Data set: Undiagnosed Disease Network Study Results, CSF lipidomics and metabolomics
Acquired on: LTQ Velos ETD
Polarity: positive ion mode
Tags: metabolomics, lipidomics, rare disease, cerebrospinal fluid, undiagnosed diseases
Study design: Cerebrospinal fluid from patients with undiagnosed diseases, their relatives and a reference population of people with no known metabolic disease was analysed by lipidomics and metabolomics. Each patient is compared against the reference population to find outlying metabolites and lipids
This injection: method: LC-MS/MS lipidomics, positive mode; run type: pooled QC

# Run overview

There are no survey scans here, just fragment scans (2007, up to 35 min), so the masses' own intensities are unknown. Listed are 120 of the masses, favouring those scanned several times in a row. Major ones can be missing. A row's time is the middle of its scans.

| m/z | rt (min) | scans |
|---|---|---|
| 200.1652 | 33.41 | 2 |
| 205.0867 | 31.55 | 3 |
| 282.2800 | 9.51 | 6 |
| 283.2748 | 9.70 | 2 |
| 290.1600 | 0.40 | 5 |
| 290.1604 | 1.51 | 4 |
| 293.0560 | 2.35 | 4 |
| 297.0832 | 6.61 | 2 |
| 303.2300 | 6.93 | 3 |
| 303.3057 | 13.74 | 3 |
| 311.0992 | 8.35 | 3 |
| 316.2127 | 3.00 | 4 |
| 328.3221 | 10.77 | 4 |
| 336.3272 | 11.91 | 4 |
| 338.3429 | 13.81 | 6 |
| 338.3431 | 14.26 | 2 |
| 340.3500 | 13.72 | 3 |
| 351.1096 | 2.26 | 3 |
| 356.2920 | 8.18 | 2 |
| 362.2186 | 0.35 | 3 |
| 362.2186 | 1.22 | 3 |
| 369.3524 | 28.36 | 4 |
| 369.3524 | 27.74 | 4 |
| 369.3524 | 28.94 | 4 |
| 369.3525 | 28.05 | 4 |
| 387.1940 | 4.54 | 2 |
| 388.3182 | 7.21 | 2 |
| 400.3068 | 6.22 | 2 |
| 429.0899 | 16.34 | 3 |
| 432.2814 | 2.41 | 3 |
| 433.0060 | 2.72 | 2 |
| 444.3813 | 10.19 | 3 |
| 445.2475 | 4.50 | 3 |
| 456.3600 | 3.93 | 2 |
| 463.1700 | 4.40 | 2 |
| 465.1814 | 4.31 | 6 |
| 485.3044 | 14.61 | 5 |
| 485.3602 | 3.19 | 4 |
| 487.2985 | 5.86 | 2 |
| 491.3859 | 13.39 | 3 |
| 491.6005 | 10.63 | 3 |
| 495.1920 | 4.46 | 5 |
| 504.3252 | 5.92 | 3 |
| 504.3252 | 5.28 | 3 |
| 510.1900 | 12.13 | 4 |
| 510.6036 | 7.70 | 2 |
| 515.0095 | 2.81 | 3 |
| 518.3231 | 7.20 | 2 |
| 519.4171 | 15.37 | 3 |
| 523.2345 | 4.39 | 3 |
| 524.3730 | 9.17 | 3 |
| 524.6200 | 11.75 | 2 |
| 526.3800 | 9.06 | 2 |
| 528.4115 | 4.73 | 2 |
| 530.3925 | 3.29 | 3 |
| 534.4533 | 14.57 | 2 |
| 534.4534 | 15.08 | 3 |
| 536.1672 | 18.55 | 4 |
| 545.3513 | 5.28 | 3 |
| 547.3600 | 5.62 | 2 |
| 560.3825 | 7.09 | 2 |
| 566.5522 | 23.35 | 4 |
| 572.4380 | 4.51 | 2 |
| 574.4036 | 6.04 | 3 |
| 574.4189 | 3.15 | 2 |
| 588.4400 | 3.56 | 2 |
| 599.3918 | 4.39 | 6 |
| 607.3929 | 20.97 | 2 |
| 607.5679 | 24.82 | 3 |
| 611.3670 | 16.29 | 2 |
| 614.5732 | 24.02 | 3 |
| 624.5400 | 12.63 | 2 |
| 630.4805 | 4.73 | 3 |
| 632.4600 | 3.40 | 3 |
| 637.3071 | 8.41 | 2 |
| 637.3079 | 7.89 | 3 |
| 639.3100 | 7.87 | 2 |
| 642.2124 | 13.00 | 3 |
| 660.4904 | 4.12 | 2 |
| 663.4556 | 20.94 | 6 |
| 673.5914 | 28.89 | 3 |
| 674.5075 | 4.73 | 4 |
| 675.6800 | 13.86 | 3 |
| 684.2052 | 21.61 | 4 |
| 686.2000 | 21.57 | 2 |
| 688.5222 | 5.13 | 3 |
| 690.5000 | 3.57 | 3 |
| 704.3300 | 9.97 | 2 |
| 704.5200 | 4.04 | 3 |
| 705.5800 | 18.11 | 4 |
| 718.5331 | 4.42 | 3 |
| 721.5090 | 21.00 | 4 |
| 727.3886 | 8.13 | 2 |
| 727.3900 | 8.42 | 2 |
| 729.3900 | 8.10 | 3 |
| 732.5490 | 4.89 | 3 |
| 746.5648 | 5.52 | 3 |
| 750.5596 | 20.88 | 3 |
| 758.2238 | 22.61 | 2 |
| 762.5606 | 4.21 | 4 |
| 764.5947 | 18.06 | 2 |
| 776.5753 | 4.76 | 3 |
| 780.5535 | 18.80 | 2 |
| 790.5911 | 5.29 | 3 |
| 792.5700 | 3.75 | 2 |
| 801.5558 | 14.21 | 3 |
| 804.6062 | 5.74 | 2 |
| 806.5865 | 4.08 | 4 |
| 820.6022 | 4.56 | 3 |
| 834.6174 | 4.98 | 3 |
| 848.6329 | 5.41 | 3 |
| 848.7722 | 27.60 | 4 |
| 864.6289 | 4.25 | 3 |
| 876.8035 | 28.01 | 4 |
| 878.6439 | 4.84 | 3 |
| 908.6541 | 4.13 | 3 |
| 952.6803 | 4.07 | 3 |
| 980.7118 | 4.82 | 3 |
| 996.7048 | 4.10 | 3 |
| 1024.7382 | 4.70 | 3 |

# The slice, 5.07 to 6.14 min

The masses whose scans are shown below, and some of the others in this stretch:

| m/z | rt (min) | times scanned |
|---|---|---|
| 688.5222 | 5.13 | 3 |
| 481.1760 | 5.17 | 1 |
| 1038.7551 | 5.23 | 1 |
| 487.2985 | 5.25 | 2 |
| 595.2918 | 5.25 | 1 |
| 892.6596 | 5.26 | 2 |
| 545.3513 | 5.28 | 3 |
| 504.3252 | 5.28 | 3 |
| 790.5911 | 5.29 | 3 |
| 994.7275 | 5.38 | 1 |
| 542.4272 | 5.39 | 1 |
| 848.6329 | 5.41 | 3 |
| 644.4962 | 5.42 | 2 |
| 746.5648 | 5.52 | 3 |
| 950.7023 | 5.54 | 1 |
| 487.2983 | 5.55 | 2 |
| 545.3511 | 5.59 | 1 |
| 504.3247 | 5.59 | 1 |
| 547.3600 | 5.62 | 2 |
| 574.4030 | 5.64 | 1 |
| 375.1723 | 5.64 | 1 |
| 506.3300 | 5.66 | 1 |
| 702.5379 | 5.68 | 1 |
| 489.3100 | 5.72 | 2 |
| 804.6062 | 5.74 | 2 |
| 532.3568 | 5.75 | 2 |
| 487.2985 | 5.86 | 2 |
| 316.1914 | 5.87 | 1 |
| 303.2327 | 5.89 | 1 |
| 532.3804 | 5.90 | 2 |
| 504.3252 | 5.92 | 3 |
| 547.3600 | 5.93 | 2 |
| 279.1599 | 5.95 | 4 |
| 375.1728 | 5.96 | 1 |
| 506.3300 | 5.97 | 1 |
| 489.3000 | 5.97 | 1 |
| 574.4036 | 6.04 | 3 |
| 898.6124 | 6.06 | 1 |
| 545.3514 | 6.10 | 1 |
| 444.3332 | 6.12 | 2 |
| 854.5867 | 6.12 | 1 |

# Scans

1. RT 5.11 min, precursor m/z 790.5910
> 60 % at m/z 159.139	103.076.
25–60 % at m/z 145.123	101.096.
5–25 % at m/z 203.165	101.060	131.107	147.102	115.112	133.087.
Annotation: Ion formula probably C39H84NO14+. The call may need more than this one scan. Confidence 0.65.
Ranked candidates for C39H80O14 [M+NH4]+:
- 0.45 CC(O)COC(C)COC(C)COC(C)COC(C)COC(C)COC(C)COC(C)COC(C)COC(C)COC(C)COC(C)COC(C)CO
- 0.55 not listed
Fragment ions:
- 101.060 = C5H9O2+
- 101.096 = C6H13O+
- 103.076 = C5H11O2+
- 115.112 = C7H15O+
- 131.107 = C7H15O2+
- 133.087 = C6H13O3+
- 145.123 = C8H17O2+
- 147.102 = C7H15O3+
- 159.139 = C9H19O2+
- 203.165 = C11H23O3+

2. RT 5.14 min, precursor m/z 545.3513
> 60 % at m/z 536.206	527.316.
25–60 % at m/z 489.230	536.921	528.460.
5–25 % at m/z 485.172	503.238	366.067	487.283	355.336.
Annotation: Ion formula probably C31H50N2O4P+. This ion alone may not settle the call. Some main peaks are unassigned, so the spectrum may be mixed.

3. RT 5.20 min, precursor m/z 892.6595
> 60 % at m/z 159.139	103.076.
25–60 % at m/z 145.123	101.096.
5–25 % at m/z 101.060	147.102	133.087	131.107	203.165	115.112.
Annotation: Fragments with one fitting formula: 159.139 C9H19O2+, 147.102 C7H15O3+, 145.123 C8H17O2+, 133.087 C6H13O3+, 131.107 C7H15O2+, 115.112 C7H15O+, 103.076 C5H11O2+, 101.096 C6H13O+, 101.060 C5H9O2+. Possible markers: 133.087 (polyethylene glycol unit).

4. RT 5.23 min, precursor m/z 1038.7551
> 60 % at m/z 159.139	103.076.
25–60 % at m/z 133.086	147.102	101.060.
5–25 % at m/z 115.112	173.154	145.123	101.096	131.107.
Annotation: Ion formula probably C51H108NO19+. Confidence 0.52.
Fragment ions:
- 101.060 = C5H9O2+
- 101.096 = C6H13O+
- 103.076 = C5H11O2+
- 115.112 = C7H15O+
- 131.107 = C7H15O2+
- 133.086 = C6H13O3+
- 145.123 = C8H17O2+
- 147.102 = C7H15O3+
- 159.139 = C9H19O2+
- 173.154 = C10H21O2+

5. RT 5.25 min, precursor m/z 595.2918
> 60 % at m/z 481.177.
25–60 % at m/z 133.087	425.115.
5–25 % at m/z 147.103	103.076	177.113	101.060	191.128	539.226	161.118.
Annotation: Fragments with one fitting formula: 161.118 C8H17O3+, 147.103 C7H15O3+, 133.087 C6H13O3+, 103.076 C5H11O2+, 101.060 C5H9O2+. Possible markers: 133.087 (polyethylene glycol unit).

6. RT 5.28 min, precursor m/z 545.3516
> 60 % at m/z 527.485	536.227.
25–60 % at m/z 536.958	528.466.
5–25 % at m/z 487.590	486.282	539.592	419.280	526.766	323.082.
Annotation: Ion formula probably C31H50N2O4P+. This ion alone may not settle the call. Some main peaks are unassigned, so the spectrum may be mixed.

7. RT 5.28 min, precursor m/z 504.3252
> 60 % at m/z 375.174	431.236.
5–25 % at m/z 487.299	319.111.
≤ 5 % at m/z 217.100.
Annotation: Ion formula probably C29H47NO4P+. Confidence 0.59.
Ranked candidates for C29H43O4P [M+NH4]+:
- 0.47 CC(C)(C)c1cc2c(c(C(C)(C)C)c1)OP(=O)(O)Oc1c(cc(C(C)(C)C)cc1C(C)(C)C)C2
- 0.53 not listed
Fragment ions:
- 319.111 = C17H20O4P+ loss of C12H27N
- 375.174 = C21H28O4P+ loss of C8H19N
- 431.236 = C25H36O4P+ loss of C4H11N
- 487.299 = C29H44O4P+ loss of NH3

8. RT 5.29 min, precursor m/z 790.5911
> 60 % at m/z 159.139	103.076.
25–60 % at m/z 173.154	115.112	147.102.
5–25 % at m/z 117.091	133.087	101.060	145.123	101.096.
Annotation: Fragments with one fitting formula: 173.154 C10H21O2+, 159.139 C9H19O2+, 147.102 C7H15O3+, 145.123 C8H17O2+, 133.087 C6H13O3+, 117.091 C6H13O2+, 115.112 C7H15O+, 103.076 C5H11O2+, 101.096 C6H13O+, 101.060 C5H9O2+. Possible markers: 133.087 (polyethylene glycol unit).

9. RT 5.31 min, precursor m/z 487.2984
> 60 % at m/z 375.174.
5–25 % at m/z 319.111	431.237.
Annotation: Tentatively CC(C)(C)c1cc2c(c(C(C)(C)C)c1)OP(=O)(O)Oc1c(cc(C(C)(C)C)cc1C(C)(C)C)C2 (C29H43O4P, [M+H]+). Confidence 0.54. Likely class: Organic phosphoric acids and derivatives.
Ranked candidates for C29H43O4P [M+H]+:
- 0.54 CC(C)(C)c1cc2c(c(C(C)(C)C)c1)OP(=O)(O)Oc1c(cc(C(C)(C)C)cc1C(C)(C)C)C2
- 0.04 CC(C)(C)c1ccc2c(C(C)(C)C)c1Cc1c(C(C)(C)C)ccc(c1C(C)(C)C)OP(=O)(O)O2
- 0.04 COP1(=O)Oc2c(cc(C(C)(C)C)cc2C(C)(C)C)-c2cc(C(C)(C)C)cc(C(C)(C)C)c2O1
- 0.04 CC(C)(C)c1cc2c(c(C(C)(C)C)c1)Cc1c(cc(C(C)(C)C)cc1C(C)(C)C)OP(=O)(O)O2
- 0.34 not listed
Fragment ions:
- 319.111 = C17H20O4P+ loss of C12H24
- 375.174 = C21H28O4P+ loss of C8H16
- 431.237 = C25H36O4P+ loss of C4H8

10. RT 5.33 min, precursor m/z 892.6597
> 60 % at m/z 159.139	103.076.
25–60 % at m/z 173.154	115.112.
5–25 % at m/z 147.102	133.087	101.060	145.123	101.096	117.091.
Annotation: Fragments with one fitting formula: 173.154 C10H21O2+, 159.139 C9H19O2+, 147.102 C7H15O3+, 145.123 C8H17O2+, 133.087 C6H13O3+, 117.091 C6H13O2+, 115.112 C7H15O+, 103.076 C5H11O2+, 101.096 C6H13O+, 101.060 C5H9O2+. Possible markers: 133.087 (polyethylene glycol unit).

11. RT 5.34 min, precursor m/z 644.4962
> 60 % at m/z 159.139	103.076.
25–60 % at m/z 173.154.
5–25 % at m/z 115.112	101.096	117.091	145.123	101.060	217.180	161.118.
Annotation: C32H70NO11+; most likely C32H66O11 as [M+NH4]+. No structure assigned. Confidence 0.81. Likely class: Organooxygen compounds.
Fragment ions:
- 101.060 = C5H9O2+
- 101.096 = C6H13O+
- 103.076 = C5H11O2+
- 115.112 = C7H15O+
- 117.091 = C6H13O2+
- 145.123 = C8H17O2+
- 159.139 = C9H19O2+
- 161.118 = C8H17O3+
- 173.154 = C10H21O2+
- 217.180 = C12H25O3+

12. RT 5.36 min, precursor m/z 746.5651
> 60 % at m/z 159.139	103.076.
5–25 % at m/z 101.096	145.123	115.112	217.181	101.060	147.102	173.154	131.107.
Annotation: Fragments with one fitting formula: 173.154 C10H21O2+, 159.139 C9H19O2+, 147.102 C7H15O3+, 145.123 C8H17O2+, 131.107 C7H15O2+, 115.112 C7H15O+, 103.076 C5H11O2+, 101.096 C6H13O+, 101.060 C5H9O2+.

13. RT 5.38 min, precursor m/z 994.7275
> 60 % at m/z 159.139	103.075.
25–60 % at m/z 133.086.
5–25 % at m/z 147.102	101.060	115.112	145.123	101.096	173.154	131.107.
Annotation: Fragments with one fitting formula: 173.154 C10H21O2+, 159.139 C9H19O2+, 147.102 C7H15O3+, 145.123 C8H17O2+, 133.086 C6H13O3+, 131.107 C7H15O2+, 115.112 C7H15O+, 103.075 C5H11O2+, 101.096 C6H13O+, 101.060 C5H9O2+. Possible markers: 133.086 (polyethylene glycol unit).

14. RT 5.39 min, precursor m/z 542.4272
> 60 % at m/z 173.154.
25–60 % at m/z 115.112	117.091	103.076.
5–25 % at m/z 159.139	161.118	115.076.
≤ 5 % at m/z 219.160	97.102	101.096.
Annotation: Fragments with one fitting formula: 173.154 C10H21O2+, 161.118 C8H17O3+, 159.139 C9H19O2+, 117.091 C6H13O2+, 115.112 C7H15O+, 115.076 C6H11O2+, 103.076 C5H11O2+.

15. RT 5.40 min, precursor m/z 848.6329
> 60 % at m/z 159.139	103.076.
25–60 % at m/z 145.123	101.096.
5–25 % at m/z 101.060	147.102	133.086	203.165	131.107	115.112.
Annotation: Ion formula probably C42H90NO15+. The call may need more than this one scan. Confidence 0.67.
Ranked candidates for C42H86O15 [M+NH4]+:
- 0.47 CC(O)COC(C)COC(C)COC(C)COC(C)COC(C)COC(C)COC(C)COC(C)COC(C)COC(C)COC(C)COC(C)COC(C)CO
- 0.53 not listed
Fragment ions:
- 101.060 = C5H9O2+
- 101.096 = C6H13O+
- 103.076 = C5H11O2+
- 115.112 = C7H15O+
- 131.107 = C7H15O2+
- 133.086 = C6H13O3+
- 145.123 = C8H17O2+
- 147.102 = C7H15O3+
- 159.139 = C9H19O2+
- 203.165 = C11H23O3+

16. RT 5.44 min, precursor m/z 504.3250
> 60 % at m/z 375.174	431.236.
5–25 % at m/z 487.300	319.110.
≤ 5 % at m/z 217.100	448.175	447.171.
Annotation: Appears at about the same time as scan 9, and together they fit one molecule, C29H43O4P, as [M+H]+ there and [M+NH4]+ here. The ion is then C29H47NO4P+.
Ranked candidates for C29H43O4P [M+NH4]+:
- 0.47 CC(C)(C)c1cc2c(c(C(C)(C)C)c1)OP(=O)(O)Oc1c(cc(C(C)(C)C)cc1C(C)(C)C)C2
- 0.53 not listed
Fragment ions:
- 217.100 = C10H18O3P+
- 319.110 = C17H20O4P+ loss of C12H27N
- 375.174 = C21H28O4P+ loss of C8H19N
- 431.236 = C25H36O4P+ loss of C4H11N
- 487.300 = C29H44O4P+ loss of NH3

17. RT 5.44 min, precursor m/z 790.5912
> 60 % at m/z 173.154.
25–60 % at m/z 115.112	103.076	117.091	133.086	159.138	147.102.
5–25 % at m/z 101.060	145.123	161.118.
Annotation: Fragments with one fitting formula: 173.154 C10H21O2+, 161.118 C8H17O3+, 159.138 C9H19O2+, 147.102 C7H15O3+, 145.123 C8H17O2+, 133.086 C6H13O3+, 117.091 C6H13O2+, 115.112 C7H15O+, 103.076 C5H11O2+, 101.060 C5H9O2+. Possible markers: 133.086 (polyethylene glycol unit).

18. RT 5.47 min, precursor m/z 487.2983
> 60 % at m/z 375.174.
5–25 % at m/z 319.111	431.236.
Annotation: Tentatively CC(C)(C)c1cc2c(c(C(C)(C)C)c1)OP(=O)(O)Oc1c(cc(C(C)(C)C)cc1C(C)(C)C)C2 (C29H43O4P, [M+H]+). Confidence 0.54. Likely class: Organic phosphoric acids and derivatives.
Ranked candidates for C29H43O4P [M+H]+:
- 0.54 CC(C)(C)c1cc2c(c(C(C)(C)C)c1)OP(=O)(O)Oc1c(cc(C(C)(C)C)cc1C(C)(C)C)C2
- 0.04 CC(C)(C)c1ccc2c(C(C)(C)C)c1Cc1c(C(C)(C)C)ccc(c1C(C)(C)C)OP(=O)(O)O2
- 0.04 COP1(=O)Oc2c(cc(C(C)(C)C)cc2C(C)(C)C)-c2cc(C(C)(C)C)cc(C(C)(C)C)c2O1
- 0.04 CC(C)(C)c1cc2c(c(C(C)(C)C)c1)Cc1c(cc(C(C)(C)C)cc1C(C)(C)C)OP(=O)(O)O2
- 0.34 not listed
Fragment ions:
- 319.111 = C17H20O4P+ loss of C12H24
- 375.174 = C21H28O4P+ loss of C8H16
- 431.236 = C25H36O4P+ loss of C4H8

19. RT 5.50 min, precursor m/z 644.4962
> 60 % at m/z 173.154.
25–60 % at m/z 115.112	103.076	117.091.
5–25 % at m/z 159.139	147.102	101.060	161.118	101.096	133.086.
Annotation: C32H70NO11+; most likely C32H66O11 as [M+NH4]+. No structure assigned. Confidence 0.78. Likely class: Organooxygen compounds.
Fragment ions:
- 101.060 = C5H9O2+
- 101.096 = C6H13O+
- 103.076 = C5H11O2+
- 115.112 = C7H15O+
- 117.091 = C6H13O2+
- 133.086 = C6H13O3+
- 147.102 = C7H15O3+
- 159.139 = C9H19O2+
- 161.118 = C8H17O3+
- 173.154 = C10H21O2+

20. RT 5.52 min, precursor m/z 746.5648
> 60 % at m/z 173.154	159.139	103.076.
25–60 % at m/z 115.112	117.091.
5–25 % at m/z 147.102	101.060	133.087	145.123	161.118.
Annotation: Ion formula probably C37H80NO13+. The call may need more than this one scan. Confidence 0.69.
Fragment ions:
- 101.060 = C5H9O2+
- 103.076 = C5H11O2+
- 115.112 = C7H15O+
- 117.091 = C6H13O2+
- 133.087 = C6H13O3+
- 145.123 = C8H17O2+
- 147.102 = C7H15O3+
- 159.139 = C9H19O2+
- 161.118 = C8H17O3+
- 173.154 = C10H21O2+

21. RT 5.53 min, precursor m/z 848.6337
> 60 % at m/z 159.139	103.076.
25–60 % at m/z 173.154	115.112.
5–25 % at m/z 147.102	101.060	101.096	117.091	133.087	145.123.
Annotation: Fragments with one fitting formula: 173.154 C10H21O2+, 159.139 C9H19O2+, 147.102 C7H15O3+, 145.123 C8H17O2+, 133.087 C6H13O3+, 117.091 C6H13O2+, 115.112 C7H15O+, 103.076 C5H11O2+, 101.096 C6H13O+, 101.060 C5H9O2+. Possible markers: 133.087 (polyethylene glycol unit).

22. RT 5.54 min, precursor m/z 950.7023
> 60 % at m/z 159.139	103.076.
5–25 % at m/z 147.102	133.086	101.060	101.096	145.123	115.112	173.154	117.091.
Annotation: C47H100NO17+; most likely C47H96O17 as [M+NH4]+. No structure assigned. Confidence 0.73. Likely class: Organooxygen compounds.
Fragment ions:
- 101.060 = C5H9O2+
- 101.096 = C6H13O+
- 103.076 = C5H11O2+
- 115.112 = C7H15O+
- 117.091 = C6H13O2+
- 133.086 = C6H13O3+
- 145.123 = C8H17O2+
- 147.102 = C7H15O3+
- 159.139 = C9H19O2+
- 173.154 = C10H21O2+

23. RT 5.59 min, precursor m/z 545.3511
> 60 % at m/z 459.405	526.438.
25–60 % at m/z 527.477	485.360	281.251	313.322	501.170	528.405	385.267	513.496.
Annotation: Ion formula probably C31H50N2O4P+. This ion alone may not settle the call. Some main peaks are unassigned, so the spectrum may be mixed.

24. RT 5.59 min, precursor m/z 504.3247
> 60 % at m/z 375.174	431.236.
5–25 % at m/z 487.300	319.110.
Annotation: Appears at about the same time as scan 18, and together they fit one molecule, C29H43O4P, as [M+H]+ there and [M+NH4]+ here. So this ion is probably C29H47NO4P+.
Ranked candidates for C29H43O4P [M+NH4]+:
- 0.47 CC(C)(C)c1cc2c(c(C(C)(C)C)c1)OP(=O)(O)Oc1c(cc(C(C)(C)C)cc1C(C)(C)C)C2
- 0.53 not listed
Fragment ions:
- 319.110 = C17H20O4P+ loss of C12H27N
- 375.174 = C21H28O4P+ loss of C8H19N
- 431.236 = C25H36O4P+ loss of C4H11N
- 487.300 = C29H44O4P+ loss of NH3

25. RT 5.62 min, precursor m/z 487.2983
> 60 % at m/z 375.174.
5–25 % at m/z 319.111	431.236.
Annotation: Tentatively CC(C)(C)c1cc2c(c(C(C)(C)C)c1)OP(=O)(O)Oc1c(cc(C(C)(C)C)cc1C(C)(C)C)C2 (C29H43O4P, [M+H]+). Confidence 0.54. Likely class: Organic phosphoric acids and derivatives.
Ranked candidates for C29H43O4P [M+H]+:
- 0.54 CC(C)(C)c1cc2c(c(C(C)(C)C)c1)OP(=O)(O)Oc1c(cc(C(C)(C)C)cc1C(C)(C)C)C2
- 0.04 CC(C)(C)c1ccc2c(C(C)(C)C)c1Cc1c(C(C)(C)C)ccc(c1C(C)(C)C)OP(=O)(O)O2
- 0.04 COP1(=O)Oc2c(cc(C(C)(C)C)cc2C(C)(C)C)-c2cc(C(C)(C)C)cc(C(C)(C)C)c2O1
- 0.04 CC(C)(C)c1cc2c(c(C(C)(C)C)c1)Cc1c(cc(C(C)(C)C)cc1C(C)(C)C)OP(=O)(O)O2
- 0.34 not listed
Fragment ions:
- 319.111 = C17H20O4P+ loss of C12H24
- 375.174 = C21H28O4P+ loss of C8H16
- 431.236 = C25H36O4P+ loss of C4H8

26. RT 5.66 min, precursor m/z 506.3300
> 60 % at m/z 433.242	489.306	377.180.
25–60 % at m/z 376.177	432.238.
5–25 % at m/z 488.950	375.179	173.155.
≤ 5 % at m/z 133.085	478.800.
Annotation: Fragments with one fitting formula: 173.155 C10H21O2+. Ranked ion formulas (unconfirmed): C29H48NO4S+, score 0.12.

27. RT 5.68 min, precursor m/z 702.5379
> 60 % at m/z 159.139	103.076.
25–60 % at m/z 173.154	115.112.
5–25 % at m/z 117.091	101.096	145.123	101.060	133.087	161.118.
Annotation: Ion formula probably C35H76NO12+. Confidence 0.62.
Fragment ions:
- 101.060 = C5H9O2+
- 101.096 = C6H13O+
- 103.076 = C5H11O2+
- 115.112 = C7H15O+
- 117.091 = C6H13O2+
- 133.087 = C6H13O3+
- 145.123 = C8H17O2+
- 159.139 = C9H19O2+
- 161.118 = C8H17O3+
- 173.154 = C10H21O2+

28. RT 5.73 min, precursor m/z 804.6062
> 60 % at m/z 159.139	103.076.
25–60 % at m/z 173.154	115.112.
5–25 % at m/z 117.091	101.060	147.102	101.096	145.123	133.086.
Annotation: Fragments with one fitting formula: 173.154 C10H21O2+, 159.139 C9H19O2+, 147.102 C7H15O3+, 145.123 C8H17O2+, 133.086 C6H13O3+, 117.091 C6H13O2+, 115.112 C7H15O+, 103.076 C5H11O2+, 101.096 C6H13O+, 101.060 C5H9O2+.

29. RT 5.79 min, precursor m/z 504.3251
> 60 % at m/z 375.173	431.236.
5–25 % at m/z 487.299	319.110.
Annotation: Ion formula probably C29H47NO4P+. Confidence 0.59.
Ranked candidates for C29H43O4P [M+NH4]+:
- 0.47 CC(C)(C)c1cc2c(c(C(C)(C)C)c1)OP(=O)(O)Oc1c(cc(C(C)(C)C)cc1C(C)(C)C)C2
- 0.53 not listed
Fragment ions:
- 319.110 = C17H20O4P+ loss of C12H27N
- 375.173 = C21H28O4P+ loss of C8H19N
- 431.236 = C25H36O4P+ loss of C4H11N
- 487.299 = C29H44O4P+ loss of NH3

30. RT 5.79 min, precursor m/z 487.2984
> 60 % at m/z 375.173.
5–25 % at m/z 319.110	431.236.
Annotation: Tentatively CC(C)(C)c1cc2c(c(C(C)(C)C)c1)OP(=O)(O)Oc1c(cc(C(C)(C)C)cc1C(C)(C)C)C2 (C29H43O4P, [M+H]+). Confidence 0.54. Likely class: Organic phosphoric acids and derivatives.
Ranked candidates for C29H43O4P [M+H]+:
- 0.54 CC(C)(C)c1cc2c(c(C(C)(C)C)c1)OP(=O)(O)Oc1c(cc(C(C)(C)C)cc1C(C)(C)C)C2
- 0.04 CC(C)(C)c1ccc2c(C(C)(C)C)c1Cc1c(C(C)(C)C)ccc(c1C(C)(C)C)OP(=O)(O)O2
- 0.04 COP1(=O)Oc2c(cc(C(C)(C)C)cc2C(C)(C)C)-c2cc(C(C)(C)C)cc(C(C)(C)C)c2O1
- 0.04 CC(C)(C)c1cc2c(c(C(C)(C)C)c1)Cc1c(cc(C(C)(C)C)cc1C(C)(C)C)OP(=O)(O)O2
- 0.34 not listed
Fragment ions:
- 319.110 = C17H20O4P+ loss of C12H24
- 375.173 = C21H28O4P+ loss of C8H16
- 431.236 = C25H36O4P+ loss of C4H8

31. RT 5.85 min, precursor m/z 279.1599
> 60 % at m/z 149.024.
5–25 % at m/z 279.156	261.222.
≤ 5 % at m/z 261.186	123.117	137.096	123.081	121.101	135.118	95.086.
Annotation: C16H23O4+; most likely C16H22O4 as [M+H]+. No structure assigned. Confidence 0.96. Likely class: Benzene and substituted derivatives.
Fragment ions:
- 149.024 = C8H5O3+ loss of C8H18O

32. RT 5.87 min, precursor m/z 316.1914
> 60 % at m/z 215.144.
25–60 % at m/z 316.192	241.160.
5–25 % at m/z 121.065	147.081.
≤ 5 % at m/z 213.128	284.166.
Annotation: Ion formula C19H26NO3+; adduct and structure open. Confidence 0.99. Likely class: Morphinans.
Fragment ions:
- 121.065 = C8H9O+ loss of C11H17NO2
- 147.081 = C10H11O+ loss of C9H15NO2
- 213.128 = C15H17O+ loss of C4H9NO2
- 215.144 = C15H19O+ loss of C4H7NO2
- 241.160 = C17H21O+ loss of C2H5NO2
- 316.192 = C19H26NO3+ (precursor)

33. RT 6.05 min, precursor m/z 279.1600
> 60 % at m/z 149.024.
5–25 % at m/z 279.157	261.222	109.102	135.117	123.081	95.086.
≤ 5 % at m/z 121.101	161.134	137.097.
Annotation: C16H23O4+; most likely C16H22O4 as [M+H]+. No structure assigned. Confidence 0.94. Likely class: Benzene and substituted derivatives.
Fragment ions:
- 95.086 = C7H11+ loss of C9H12O4
- 109.102 = C8H13+ loss of C8H10O4
- 121.101 = C9H13+ loss of C7H10O4
- 123.081 = C8H11O+ loss of C8H12O3
- 135.117 = C10H15+ loss of C6H8O4
- 137.097 = C9H13O+ loss of C7H10O3
- 149.024 = C8H5O3+ loss of C8H18O
- 161.134 = C12H17+ loss of C4H6O4
- 279.157 = C16H23O4+ (precursor)

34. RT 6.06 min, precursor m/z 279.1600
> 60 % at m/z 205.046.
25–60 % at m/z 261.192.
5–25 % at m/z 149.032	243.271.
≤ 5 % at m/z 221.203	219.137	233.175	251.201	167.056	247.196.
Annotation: Ion formula probably C16H23O4+. A better scan would help confirm this. Some main peaks are unassigned, so the spectrum may be mixed.

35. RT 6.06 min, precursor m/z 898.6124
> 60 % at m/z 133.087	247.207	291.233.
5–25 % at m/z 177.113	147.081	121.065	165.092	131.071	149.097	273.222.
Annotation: [M+NH4]+ of C45H84O16; a weak lead is CCCCCCCCCc1ccc(OCCOCCOCCOCCOCCOCCOCCOCCOCCOCCOCCOCCOCCOCCOCCO)cc1 or something close to it. Confidence 0.52.
Ranked candidates for C45H84O16 [M+NH4]+:
- 0.25 CCCCCCCCCc1ccc(OCCOCCOCCOCCOCCOCCOCCOCCOCCOCCOCCOCCOCCOCCOCCO)cc1
- 0.04 CCCCCC(C)(CC)c1ccc(OCCOCCOCCOCCOCCOCCOCCOCCOCCOCCOCCOCCOCCOCCOCCO)cc1
- 0.71 not listed
Fragment ions:
- 121.065 = C8H9O+
- 131.071 = C6H11O3+
- 133.087 = C6H13O3+
- 147.081 = C10H11O+
- 149.097 = C10H13O+
- 165.092 = C10H13O2+
- 177.113 = C8H17O4+
- 247.207 = C17H27O+
- 273.222 = C19H29O+
- 291.233 = C19H31O2+

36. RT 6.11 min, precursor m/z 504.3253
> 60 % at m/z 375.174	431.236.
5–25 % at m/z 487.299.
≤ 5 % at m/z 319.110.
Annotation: This mass peaks at the same time as that of scan 30, and together they fit one molecule, C29H43O4P, as [M+H]+ there and [M+NH4]+ here. So this ion is probably C29H47NO4P+.
Ranked candidates for C29H43O4P [M+NH4]+:
- 0.47 CC(C)(C)c1cc2c(c(C(C)(C)C)c1)OP(=O)(O)Oc1c(cc(C(C)(C)C)cc1C(C)(C)C)C2
- 0.53 not listed
Fragment ions:
- 375.174 = C21H28O4P+ loss of C8H19N
- 431.236 = C25H36O4P+ loss of C4H11N
- 487.299 = C29H44O4P+ loss of NH3

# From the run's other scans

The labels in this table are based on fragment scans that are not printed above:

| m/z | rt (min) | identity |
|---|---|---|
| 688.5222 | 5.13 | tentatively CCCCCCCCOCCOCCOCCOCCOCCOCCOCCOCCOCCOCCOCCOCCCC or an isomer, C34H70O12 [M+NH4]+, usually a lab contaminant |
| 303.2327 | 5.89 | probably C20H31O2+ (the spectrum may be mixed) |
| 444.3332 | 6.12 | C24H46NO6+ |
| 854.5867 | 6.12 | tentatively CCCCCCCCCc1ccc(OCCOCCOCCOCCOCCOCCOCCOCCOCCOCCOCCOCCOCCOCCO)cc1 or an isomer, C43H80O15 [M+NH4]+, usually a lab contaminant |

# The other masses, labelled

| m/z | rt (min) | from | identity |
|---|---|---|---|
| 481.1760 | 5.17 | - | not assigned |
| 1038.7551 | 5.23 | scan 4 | tentatively C51H108NO19+ |
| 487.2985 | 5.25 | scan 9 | tentatively CC(C)(C)c1cc2c(c(C(C)(C)C)c1)OP(=O)(O)Oc1c(cc(C(C)(C)C)cc1C(C)(C)C)C2, C29H43O4P [M+H]+, usually a lab contaminant |
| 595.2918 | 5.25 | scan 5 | not assigned |
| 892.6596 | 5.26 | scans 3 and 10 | not assigned |
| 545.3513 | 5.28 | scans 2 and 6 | tentatively C31H50N2O4P+ (the spectrum may be mixed) |
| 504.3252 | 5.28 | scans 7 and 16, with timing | probably [M+NH4]+ of the molecule that gives 487.2985 (C29H43O4P), usually a lab contaminant |
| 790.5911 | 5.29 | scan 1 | tentatively C39H84NO14+, in a PEG-type series, so probably a contaminant |
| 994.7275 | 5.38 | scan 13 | not assigned |
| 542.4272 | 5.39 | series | probably an ethoxylated polymer, one of a series with steps of C2H4O |
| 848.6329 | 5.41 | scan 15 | tentatively C42H90NO15+ |
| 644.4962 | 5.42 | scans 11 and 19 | probably C32H66O11 [M+NH4]+, in a PEG-type series, so probably a contaminant |
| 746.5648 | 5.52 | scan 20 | tentatively C37H80NO13+, in a PEG-type series, so probably a contaminant |
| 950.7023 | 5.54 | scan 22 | probably C47H96O17 [M+NH4]+ |
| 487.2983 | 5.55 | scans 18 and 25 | tentatively CC(C)(C)c1cc2c(c(C(C)(C)C)c1)OP(=O)(O)Oc1c(cc(C(C)(C)C)cc1C(C)(C)C)C2, C29H43O4P [M+H]+, usually a lab contaminant |
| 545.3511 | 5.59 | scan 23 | tentatively C31H50N2O4P+ (the spectrum may be mixed) |
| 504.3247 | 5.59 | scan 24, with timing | probably [M+NH4]+ of the molecule that gives 487.2983 (C29H43O4P), usually a lab contaminant |
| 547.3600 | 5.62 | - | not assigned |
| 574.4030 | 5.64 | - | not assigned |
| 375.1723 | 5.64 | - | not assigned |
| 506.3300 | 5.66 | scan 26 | not assigned |
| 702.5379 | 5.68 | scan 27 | tentatively C35H76NO12+, in a PEG-type series, so probably a contaminant |
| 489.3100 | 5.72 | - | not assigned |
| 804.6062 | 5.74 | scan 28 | not assigned |
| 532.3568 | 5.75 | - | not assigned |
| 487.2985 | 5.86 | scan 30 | tentatively CC(C)(C)c1cc2c(c(C(C)(C)C)c1)OP(=O)(O)Oc1c(cc(C(C)(C)C)cc1C(C)(C)C)C2, C29H43O4P [M+H]+, usually a lab contaminant |
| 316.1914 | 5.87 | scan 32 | C19H26NO3+ |
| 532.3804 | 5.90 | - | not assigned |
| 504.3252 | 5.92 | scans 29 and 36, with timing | probably [M+NH4]+ of the molecule that gives 487.2985 (C29H43O4P), usually a lab contaminant |
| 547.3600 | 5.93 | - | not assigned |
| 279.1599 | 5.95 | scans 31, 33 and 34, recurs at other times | probably C16H22O4 [M+H]+ (perhaps background, or a peak's tail) |
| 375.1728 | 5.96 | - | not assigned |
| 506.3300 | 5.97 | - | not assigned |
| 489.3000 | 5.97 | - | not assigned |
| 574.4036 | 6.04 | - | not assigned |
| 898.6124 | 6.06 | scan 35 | tentatively CCCCCCCCCc1ccc(OCCOCCOCCOCCOCCOCCOCCOCCOCCOCCOCCOCCOCCOCCOCCO)cc1 or an isomer, C45H84O16 [M+NH4]+, usually a lab contaminant |
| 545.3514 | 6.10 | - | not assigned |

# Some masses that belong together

- At 5.25 min, 2 masses probably come from one molecule, tentatively CC(C)(C)c1cc2c(c(C(C)(C)C)c1)OP(=O)(O)Oc1c(cc(C(C)(C)C)cc1C(C)(C)C)C2 (C29H43O4P), usually a lab contaminant: 487.2985 [M+H]+ and 504.3252 [M+NH4]+.
- At 5.55 min, 2 masses probably come from one molecule, tentatively CC(C)(C)c1cc2c(c(C(C)(C)C)c1)OP(=O)(O)Oc1c(cc(C(C)(C)C)cc1C(C)(C)C)C2 (C29H43O4P), usually a lab contaminant: 487.2983 [M+H]+ and 504.3247 [M+NH4]+.
- At 5.86 min, 2 masses probably come from one molecule, tentatively CC(C)(C)c1cc2c(c(C(C)(C)C)c1)OP(=O)(O)Oc1c(cc(C(C)(C)C)cc1C(C)(C)C)C2 (C29H43O4P), usually a lab contaminant: 487.2985 [M+H]+ and 504.3252 [M+NH4]+.